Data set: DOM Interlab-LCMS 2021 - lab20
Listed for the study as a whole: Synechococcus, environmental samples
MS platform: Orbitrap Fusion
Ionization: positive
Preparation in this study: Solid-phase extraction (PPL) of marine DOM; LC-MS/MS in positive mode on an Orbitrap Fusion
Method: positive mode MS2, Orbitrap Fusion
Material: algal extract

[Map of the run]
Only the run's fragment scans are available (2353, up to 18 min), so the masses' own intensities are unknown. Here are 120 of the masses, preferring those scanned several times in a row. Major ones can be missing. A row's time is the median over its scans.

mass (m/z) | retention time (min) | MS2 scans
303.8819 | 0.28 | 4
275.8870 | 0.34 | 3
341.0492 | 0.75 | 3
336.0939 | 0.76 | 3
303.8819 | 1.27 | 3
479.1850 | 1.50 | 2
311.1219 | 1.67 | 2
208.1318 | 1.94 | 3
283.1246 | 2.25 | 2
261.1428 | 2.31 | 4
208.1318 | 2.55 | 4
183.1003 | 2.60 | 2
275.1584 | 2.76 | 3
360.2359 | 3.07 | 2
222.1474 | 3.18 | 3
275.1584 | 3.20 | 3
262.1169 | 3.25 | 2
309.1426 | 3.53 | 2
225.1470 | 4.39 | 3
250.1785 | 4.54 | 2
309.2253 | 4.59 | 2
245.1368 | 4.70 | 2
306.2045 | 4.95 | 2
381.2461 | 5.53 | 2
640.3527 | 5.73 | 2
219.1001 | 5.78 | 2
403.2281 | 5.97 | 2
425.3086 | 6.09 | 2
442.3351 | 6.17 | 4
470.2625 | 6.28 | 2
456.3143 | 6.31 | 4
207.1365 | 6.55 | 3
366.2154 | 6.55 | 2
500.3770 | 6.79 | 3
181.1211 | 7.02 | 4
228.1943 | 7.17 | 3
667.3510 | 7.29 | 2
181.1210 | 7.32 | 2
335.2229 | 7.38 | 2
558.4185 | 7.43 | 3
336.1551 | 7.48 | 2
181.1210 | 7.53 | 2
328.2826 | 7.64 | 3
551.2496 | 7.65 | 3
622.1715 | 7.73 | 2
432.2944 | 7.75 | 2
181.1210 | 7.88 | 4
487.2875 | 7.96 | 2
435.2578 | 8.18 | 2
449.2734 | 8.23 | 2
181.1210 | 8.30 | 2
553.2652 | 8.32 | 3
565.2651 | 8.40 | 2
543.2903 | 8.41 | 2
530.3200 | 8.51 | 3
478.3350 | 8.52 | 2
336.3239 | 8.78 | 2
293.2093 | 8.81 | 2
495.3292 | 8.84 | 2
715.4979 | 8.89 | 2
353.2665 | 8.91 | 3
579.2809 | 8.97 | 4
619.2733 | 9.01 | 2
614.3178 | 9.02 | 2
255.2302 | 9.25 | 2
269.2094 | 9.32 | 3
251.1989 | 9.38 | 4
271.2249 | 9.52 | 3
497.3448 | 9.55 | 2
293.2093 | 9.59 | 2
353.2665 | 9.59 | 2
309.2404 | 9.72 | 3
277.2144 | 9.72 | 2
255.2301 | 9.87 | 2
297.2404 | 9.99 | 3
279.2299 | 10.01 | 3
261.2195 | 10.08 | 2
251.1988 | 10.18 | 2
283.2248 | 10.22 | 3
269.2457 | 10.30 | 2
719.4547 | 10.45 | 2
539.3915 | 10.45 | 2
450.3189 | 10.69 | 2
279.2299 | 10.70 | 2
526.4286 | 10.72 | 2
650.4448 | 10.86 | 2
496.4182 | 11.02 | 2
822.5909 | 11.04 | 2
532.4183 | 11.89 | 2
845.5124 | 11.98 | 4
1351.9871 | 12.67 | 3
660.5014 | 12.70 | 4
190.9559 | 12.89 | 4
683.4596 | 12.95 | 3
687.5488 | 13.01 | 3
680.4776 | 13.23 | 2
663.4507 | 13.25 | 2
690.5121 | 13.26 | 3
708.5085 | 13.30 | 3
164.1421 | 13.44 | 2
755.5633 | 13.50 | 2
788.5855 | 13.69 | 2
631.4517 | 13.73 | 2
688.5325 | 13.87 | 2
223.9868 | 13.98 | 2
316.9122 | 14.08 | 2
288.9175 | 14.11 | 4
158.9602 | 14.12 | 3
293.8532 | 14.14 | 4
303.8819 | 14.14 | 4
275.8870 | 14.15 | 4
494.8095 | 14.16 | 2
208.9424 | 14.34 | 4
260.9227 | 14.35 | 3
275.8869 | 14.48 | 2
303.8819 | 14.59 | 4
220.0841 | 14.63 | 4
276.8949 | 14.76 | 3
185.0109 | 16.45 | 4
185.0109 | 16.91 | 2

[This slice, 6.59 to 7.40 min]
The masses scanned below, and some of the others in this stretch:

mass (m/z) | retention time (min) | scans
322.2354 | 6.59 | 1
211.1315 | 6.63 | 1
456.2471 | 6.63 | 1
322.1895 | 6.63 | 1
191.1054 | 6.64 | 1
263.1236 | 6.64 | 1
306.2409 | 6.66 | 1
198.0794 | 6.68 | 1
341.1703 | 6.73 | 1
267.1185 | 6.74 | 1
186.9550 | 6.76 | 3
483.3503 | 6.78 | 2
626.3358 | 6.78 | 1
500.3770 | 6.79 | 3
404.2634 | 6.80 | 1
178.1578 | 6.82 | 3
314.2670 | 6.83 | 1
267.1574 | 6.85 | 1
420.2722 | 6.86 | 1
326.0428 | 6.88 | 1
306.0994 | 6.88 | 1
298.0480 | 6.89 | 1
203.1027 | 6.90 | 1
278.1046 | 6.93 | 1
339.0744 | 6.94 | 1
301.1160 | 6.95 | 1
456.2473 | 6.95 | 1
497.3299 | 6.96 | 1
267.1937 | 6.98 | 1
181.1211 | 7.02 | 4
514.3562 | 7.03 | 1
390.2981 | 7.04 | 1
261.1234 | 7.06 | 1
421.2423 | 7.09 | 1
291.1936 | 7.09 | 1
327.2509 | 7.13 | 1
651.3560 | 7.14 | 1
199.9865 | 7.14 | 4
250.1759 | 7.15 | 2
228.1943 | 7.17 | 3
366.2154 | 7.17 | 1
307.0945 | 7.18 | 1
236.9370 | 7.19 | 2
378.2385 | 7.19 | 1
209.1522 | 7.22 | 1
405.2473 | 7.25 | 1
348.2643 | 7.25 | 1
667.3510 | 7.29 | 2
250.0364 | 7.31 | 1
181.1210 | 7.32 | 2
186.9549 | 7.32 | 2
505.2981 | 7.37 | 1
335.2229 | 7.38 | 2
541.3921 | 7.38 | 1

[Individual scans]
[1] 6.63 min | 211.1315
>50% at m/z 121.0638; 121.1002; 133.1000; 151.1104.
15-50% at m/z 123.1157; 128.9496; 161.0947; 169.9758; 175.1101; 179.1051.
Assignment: Composition C12H19O3+; not identified further.
Annotated peaks:
121.0638: C8H9O+
121.1002: C9H13+
123.1157: C9H15+
133.1000: C10H13+
151.1104: C10H15O+
161.0947: C11H13O+
175.1101: C12H15O+
179.1051: C11H15O2+

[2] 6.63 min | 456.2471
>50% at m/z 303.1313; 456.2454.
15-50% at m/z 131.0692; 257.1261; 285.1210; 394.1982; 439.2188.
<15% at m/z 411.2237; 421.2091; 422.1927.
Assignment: Composition C25H34N3O5+; not identified further.
Annotated peaks:
131.0692: C6H11O3+
257.1261: C15H17N2O2+
285.1210: C16H17N2O3+
303.1313: C16H19N2O4+
394.1982: C24H28NO4+
411.2237: C24H31N2O4+
421.2091: C25H29N2O4+
439.2188: C25H31N2O5+
456.2454: precursor

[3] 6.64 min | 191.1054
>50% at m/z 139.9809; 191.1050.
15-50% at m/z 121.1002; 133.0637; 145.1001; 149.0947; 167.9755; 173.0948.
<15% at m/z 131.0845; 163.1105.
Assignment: Composition C12H15O2+; not identified further.
Annotated peaks:
121.1002: C9H13+
131.0845: C10H11+
133.0637: C9H9O+
145.1001: C11H13+
149.0947: C10H13O+
163.1105: C11H15O+
173.0948: C12H13O+
191.1050: precursor

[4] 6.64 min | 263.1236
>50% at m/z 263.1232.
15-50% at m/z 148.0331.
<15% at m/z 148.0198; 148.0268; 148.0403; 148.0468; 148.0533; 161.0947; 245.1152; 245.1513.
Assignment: Composition C13H20NaO4+; not identified further. This ion alone may not settle the call.

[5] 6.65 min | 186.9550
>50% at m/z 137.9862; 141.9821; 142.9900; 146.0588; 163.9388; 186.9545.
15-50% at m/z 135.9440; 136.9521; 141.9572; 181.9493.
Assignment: Likely inorganic or metal-containing ion.

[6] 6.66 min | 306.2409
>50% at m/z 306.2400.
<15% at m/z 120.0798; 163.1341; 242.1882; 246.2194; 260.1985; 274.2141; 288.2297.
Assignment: Composition C19H32NO2+; not identified further.
Annotated peaks:
120.0798: C8H10N+
242.1882: C17H24N+
246.2194: C17H28N+
260.1985: C17H26NO+
274.2141: C18H28NO+
288.2297: C19H30NO+
306.2400: precursor

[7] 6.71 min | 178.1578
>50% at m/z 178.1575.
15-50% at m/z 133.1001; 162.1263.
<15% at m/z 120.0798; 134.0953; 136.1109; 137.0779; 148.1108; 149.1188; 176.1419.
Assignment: C12H20N+; most likely C12H19N as [M+H]+. No structure assigned. Likely class: Benzene and substituted derivatives.
Candidates for C12H19N [M+H]+, with the chance of each:
2,6-Diisopropylaniline, CC(C)c1cccc(C(C)C)c1N 0.31
other 0.69
Annotated peaks:
120.0798: C8H10N+
133.1001: C10H13+
134.0953: C9H12N+
136.1109: C9H14N+
148.1108: C10H14N+
162.1263: C11H16N+
178.1575: precursor

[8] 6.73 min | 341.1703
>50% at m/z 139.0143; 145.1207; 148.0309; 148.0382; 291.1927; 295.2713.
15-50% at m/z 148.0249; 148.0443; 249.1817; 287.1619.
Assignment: Low-mass fragments fit 145.1207 C8H17O2+. No confident formula. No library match.

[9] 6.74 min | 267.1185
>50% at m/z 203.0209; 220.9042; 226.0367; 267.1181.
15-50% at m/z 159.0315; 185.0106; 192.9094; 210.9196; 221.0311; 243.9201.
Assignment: Tentative composition C12H20NaO5+. This spectrum alone may not be enough to confirm it. Some main peaks are unassigned, so the spectrum may be mixed.

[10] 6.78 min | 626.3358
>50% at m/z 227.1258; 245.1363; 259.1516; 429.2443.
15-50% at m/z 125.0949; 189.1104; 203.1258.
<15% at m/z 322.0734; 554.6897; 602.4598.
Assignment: Low-mass fragments fit 125.0949 C8H13O+. No confident formula. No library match.

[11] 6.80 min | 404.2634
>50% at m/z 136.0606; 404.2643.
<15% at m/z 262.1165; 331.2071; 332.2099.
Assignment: Low-mass fragments fit 136.0606 C5H6N5+. Commonly read as 136.0606 (protonated adenine), though other structures fit. Ranked ion formulas (unconfirmed): C21H34N5O3+ 0.12. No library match.

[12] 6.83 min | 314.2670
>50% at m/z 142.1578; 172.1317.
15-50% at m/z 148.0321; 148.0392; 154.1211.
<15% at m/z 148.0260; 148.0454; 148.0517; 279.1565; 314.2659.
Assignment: C18H36NO3+; most likely C18H35NO3 as [M+H]+. No structure assigned.
Annotated peaks:
142.1578: C9H20N+
154.1211: C9H16NO+
172.1317: C9H18NO2+
314.2659: precursor

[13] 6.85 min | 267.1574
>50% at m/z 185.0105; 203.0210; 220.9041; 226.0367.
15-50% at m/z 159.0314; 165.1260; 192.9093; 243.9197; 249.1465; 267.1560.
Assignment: Tentative composition C15H23O4+. Some main peaks are unassigned, so the spectrum may be mixed.

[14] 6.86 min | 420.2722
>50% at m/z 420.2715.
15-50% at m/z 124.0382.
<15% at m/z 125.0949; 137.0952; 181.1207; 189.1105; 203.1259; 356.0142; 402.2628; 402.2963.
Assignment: Ranked ion formulas (unconfirmed): C24H38NO5+ 0.94. Assuming C24H38NO5+: assigned product ions: 203.1259 C10H19O4+, 189.1105 C9H17O4+, 181.1207 C11H17O2+, 137.0952 C9H13O+, 125.0949 C8H13O+, 124.0382 C6H6NO2+. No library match.

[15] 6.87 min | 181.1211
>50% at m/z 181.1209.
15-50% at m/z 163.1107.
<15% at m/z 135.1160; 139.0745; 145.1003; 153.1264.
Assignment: Composition C11H17O2+; not identified further.
Annotated peaks:
135.1160: C10H15+
139.0745: C8H11O2+
145.1003: C11H13+
153.1264: C10H17O+
163.1107: C11H15O+
181.1209: precursor

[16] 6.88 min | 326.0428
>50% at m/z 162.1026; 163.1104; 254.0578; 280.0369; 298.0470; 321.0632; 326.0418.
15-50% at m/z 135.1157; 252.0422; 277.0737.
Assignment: Precursor loses CO to 298.0470, CH2O2 to 280.0369, C2H2O3 to 252.0422. No confident formula. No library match.

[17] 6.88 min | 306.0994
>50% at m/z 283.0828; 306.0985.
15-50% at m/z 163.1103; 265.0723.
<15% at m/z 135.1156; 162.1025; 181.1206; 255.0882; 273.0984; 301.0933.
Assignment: Low-mass fragments fit 163.1103 C11H15O+, 135.1156 C10H15+. No confident formula. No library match.

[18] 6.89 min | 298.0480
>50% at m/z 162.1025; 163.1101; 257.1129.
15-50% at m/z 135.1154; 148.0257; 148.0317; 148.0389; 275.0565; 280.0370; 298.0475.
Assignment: Precursor loses H2O to 280.0370. No confident formula. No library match.

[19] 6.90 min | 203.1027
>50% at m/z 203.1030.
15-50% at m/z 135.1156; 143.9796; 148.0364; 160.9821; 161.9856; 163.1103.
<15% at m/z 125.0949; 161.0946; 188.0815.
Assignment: Composition C11H16NaO2+; not identified further. This ion alone may not settle the call.

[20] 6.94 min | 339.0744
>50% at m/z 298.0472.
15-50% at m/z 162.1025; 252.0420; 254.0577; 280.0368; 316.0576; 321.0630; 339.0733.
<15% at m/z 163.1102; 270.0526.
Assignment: Precursor loses H2O to 321.0630. Low-mass fragments fit 163.1102 C11H15O+. No confident formula. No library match.

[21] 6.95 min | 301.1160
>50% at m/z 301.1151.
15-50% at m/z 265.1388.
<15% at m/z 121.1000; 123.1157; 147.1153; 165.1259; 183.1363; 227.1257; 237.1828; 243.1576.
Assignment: Precursor loses HCl to 265.1388. Low-mass fragments fit 165.1259 C11H17O+, 147.1153 C11H15+, 123.1157 C9H15+, 121.1000 C9H13+. No confident formula. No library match.

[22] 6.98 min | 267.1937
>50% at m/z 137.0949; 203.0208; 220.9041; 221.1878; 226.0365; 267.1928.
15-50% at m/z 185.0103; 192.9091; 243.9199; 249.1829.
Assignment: C16H27O3+; most likely C16H26O3 as [M+H]+. No structure assigned. Some main peaks are unassigned, so the spectrum may be mixed.

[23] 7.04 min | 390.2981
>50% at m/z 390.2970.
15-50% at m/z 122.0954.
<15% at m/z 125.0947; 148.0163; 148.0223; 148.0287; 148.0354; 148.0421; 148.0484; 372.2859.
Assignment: C24H40NO3+; most likely C24H39NO3 as [M+H]+. No structure assigned.
Candidates for C24H39NO3 [M+H]+, with the chance of each:
O=C(O)CCCCCCCCCCCCCCC(=O)NCCc1ccccc1 (in silico) 0.10
other 0.90
Annotated peaks:
122.0954: C8H12N+
125.0947: C8H13O+
372.2859: C24H38NO2+
390.2970: precursor

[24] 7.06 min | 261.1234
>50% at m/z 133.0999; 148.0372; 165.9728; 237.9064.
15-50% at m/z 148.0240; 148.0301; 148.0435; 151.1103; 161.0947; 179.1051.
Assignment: Low-mass fragments fit 151.1103 C10H15O+, 133.0999 C10H13+. No confident formula. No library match.

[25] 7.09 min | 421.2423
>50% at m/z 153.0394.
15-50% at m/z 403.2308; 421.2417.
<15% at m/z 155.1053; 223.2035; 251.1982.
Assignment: C21H33N4O5+; most likely C21H32N4O5 as [M+H]+. No structure assigned.
Annotated peaks:
153.0394: C5H5N4O2+
155.1053: C9H15O2+
251.1982: C16H27O2+
403.2308: C21H31N4O4+
421.2417: precursor

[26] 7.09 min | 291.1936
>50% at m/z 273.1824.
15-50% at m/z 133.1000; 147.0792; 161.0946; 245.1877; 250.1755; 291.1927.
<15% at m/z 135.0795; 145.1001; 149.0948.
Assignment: Composition C18H27O3+; not identified further.
Annotated peaks:
133.1000: C10H13+
135.0795: C9H11O+
145.1001: C11H13+
147.0792: C10H11O+
149.0948: C10H13O+
161.0946: C11H13O+
245.1877: C17H25O+
273.1824: C18H25O2+
291.1927: precursor

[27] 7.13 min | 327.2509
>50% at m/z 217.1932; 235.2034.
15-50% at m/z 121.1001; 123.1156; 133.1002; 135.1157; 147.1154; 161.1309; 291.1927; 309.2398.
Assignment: Composition C19H35O4+; not identified further.
Annotated peaks:
121.1001: C9H13+
123.1156: C9H15+
133.1002: C10H13+
135.1157: C10H15+
147.1154: C11H15+
161.1309: C12H17+
217.1932: C16H25+
235.2034: C16H27O+
309.2398: C19H33O3+

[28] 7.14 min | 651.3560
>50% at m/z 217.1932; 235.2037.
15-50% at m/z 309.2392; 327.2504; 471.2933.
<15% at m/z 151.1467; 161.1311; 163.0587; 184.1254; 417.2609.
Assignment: Precursor loses C6H12O6 to 471.2933. Low-mass fragments fit 163.0587 C6H11O5+, 161.1311 C12H17+, 151.1467 C11H19+. Ranked ion formulas (unconfirmed): C32H51N4O10+ 0.14. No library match.

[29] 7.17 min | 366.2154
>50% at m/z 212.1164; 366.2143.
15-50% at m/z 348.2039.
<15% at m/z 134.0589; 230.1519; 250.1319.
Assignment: C22H28N3O2+; most likely C22H27N3O2 as [M+H]+. No structure assigned. Likely class: Benzene and substituted derivatives.
Annotated peaks:
134.0589: C8H8NO+
212.1164: C13H14N3+
250.1319: C16H16N3+
348.2039: C22H26N3O+
366.2143: precursor

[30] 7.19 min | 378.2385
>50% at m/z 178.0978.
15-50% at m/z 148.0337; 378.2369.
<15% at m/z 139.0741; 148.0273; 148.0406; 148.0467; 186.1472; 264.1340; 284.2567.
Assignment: Low-mass fragments fit 139.0741 C8H11O2+. Ranked ion formulas (unconfirmed): C18H37NO5P+ 0.09. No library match.

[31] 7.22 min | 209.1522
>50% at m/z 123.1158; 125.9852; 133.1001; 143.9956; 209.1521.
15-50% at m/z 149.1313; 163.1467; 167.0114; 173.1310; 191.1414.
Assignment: C13H21O2+; most likely C13H20O2 as [M+H]+. No structure assigned.
Annotated peaks:
123.1158: C9H15+
133.1001: C10H13+
149.1313: C11H17+
163.1467: C12H19+
173.1310: C13H17+
191.1414: C13H19O+
209.1521: precursor

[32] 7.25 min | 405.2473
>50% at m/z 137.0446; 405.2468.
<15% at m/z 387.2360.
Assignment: C21H33N4O4+; most likely C21H32N4O4 as [M+H]+. No structure assigned.
Candidates for C21H32N4O4 [M+H]+, with the chance of each:
O=C(O)CCCCCCCCCCCCCCC(=O)n1cnc2c(=O)[nH]cnc21 (in silico) 0.07
CCCCCCC(C(=O)CCCCCCCC(=O)O)n1cnc2c(=O)[nH]cnc21 (in silico) 0.03
other 0.90
Annotated peaks:
137.0446: C5H5N4O+
387.2360: C21H31N4O3+
405.2468: precursor

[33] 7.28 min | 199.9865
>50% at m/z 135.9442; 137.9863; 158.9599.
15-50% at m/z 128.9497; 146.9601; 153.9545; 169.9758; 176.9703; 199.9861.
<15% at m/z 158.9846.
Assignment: Likely inorganic or metal-containing ion.

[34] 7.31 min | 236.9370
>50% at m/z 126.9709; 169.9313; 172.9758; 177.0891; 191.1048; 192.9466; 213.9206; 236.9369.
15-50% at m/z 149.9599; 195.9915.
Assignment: Likely inorganic or metal-containing ion.

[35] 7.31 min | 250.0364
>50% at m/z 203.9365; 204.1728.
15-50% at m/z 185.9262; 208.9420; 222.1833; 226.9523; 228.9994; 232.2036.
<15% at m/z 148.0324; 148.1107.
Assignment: No confident formula. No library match.

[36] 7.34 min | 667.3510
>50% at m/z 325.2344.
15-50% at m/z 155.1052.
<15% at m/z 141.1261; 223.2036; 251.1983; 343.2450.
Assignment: Low-mass fragments fit 155.1052 C9H15O2+. Ranked ion formulas (unconfirmed): C31H55O15+ 0.33. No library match.

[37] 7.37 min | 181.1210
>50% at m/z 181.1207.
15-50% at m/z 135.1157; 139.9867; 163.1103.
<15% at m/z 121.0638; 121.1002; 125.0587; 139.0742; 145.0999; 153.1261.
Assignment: Composition C11H17O2+; not identified further.
Annotated peaks:
121.0638: C8H9O+
121.1002: C9H13+
125.0587: C7H9O2+
135.1157: C10H15+
139.0742: C8H11O2+
145.0999: C11H13+
153.1261: C10H17O+
163.1103: C11H15O+
181.1207: precursor

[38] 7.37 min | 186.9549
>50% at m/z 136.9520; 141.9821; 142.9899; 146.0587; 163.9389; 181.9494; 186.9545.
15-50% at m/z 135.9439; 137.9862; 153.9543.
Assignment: Likely inorganic or metal-containing ion.

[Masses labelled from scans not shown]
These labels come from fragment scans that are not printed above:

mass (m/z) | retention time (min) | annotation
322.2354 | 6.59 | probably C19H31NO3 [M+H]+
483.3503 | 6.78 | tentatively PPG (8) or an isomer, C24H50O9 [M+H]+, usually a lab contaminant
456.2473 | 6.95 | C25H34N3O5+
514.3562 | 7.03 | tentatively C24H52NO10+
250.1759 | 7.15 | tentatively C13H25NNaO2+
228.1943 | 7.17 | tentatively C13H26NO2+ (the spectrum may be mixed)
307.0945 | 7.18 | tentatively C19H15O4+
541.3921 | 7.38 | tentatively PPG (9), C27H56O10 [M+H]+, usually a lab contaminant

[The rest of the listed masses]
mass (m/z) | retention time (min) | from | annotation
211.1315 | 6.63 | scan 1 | C12H19O3+
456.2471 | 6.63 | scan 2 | C25H34N3O5+
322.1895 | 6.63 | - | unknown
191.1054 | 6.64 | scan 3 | C12H15O2+
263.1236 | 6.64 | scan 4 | probably C13H20NaO4+
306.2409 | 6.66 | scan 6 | C19H32NO2+
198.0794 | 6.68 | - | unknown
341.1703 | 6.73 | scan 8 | unknown
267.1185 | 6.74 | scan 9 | tentatively C12H20NaO5+ (the spectrum may be mixed)
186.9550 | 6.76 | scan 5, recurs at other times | probably an inorganic or metal-containing ion (perhaps background, or a peak's tail)
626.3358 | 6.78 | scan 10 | unknown
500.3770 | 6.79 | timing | probably [M+NH4]+ of the molecule that gives 483.3503 (tentatively PPG (8) or an isomer), usually a lab contaminant
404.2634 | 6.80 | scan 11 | unknown
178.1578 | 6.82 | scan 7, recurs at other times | probably C12H19N [M+H]+ (perhaps background, or a peak's tail)
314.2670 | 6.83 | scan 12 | probably C18H35NO3 [M+H]+
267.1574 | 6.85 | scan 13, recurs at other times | tentatively C15H23O4+ (the spectrum may be mixed) (perhaps background, or a peak's tail)
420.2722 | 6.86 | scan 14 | unknown
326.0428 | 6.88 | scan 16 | unknown
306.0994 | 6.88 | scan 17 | unknown
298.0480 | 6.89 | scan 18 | unknown
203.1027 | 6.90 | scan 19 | probably C11H16NaO2+
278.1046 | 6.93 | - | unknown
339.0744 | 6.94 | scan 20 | unknown
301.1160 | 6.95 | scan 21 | unknown
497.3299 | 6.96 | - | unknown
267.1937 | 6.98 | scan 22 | probably C16H26O3 [M+H]+ (the spectrum may be mixed)
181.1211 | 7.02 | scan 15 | C11H17O2+
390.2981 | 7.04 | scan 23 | probably C24H39NO3 [M+H]+
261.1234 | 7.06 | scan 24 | unknown
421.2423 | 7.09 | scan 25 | probably C21H32N4O5 [M+H]+
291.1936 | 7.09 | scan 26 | C18H27O3+
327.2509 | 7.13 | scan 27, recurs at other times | C19H35O4+ (perhaps background, or a peak's tail)
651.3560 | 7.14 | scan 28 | unknown
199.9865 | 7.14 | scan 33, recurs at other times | probably an inorganic or metal-containing ion (perhaps background, or a peak's tail)
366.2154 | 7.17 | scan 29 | probably C22H27N3O2 [M+H]+
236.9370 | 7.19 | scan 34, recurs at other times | probably an inorganic or metal-containing ion (perhaps background, or a peak's tail)
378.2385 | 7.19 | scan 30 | unknown
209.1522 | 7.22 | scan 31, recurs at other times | probably C13H20O2 [M+H]+ (perhaps background, or a peak's tail)
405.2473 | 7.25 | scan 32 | probably C21H32N4O4 [M+H]+
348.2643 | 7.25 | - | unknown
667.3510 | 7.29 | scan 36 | unknown
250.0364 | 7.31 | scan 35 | unknown
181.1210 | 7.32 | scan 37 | C11H17O2+
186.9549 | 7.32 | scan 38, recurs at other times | probably an inorganic or metal-containing ion (perhaps background, or a peak's tail)
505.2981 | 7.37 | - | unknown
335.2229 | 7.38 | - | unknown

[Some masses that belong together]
- At 6.78 min, 2 masses probably come from one molecule, tentatively PPG (8) or an isomer (C24H50O9), usually a lab contaminant: 483.3503 [M+H]+ and 500.3770 [M+NH4]+.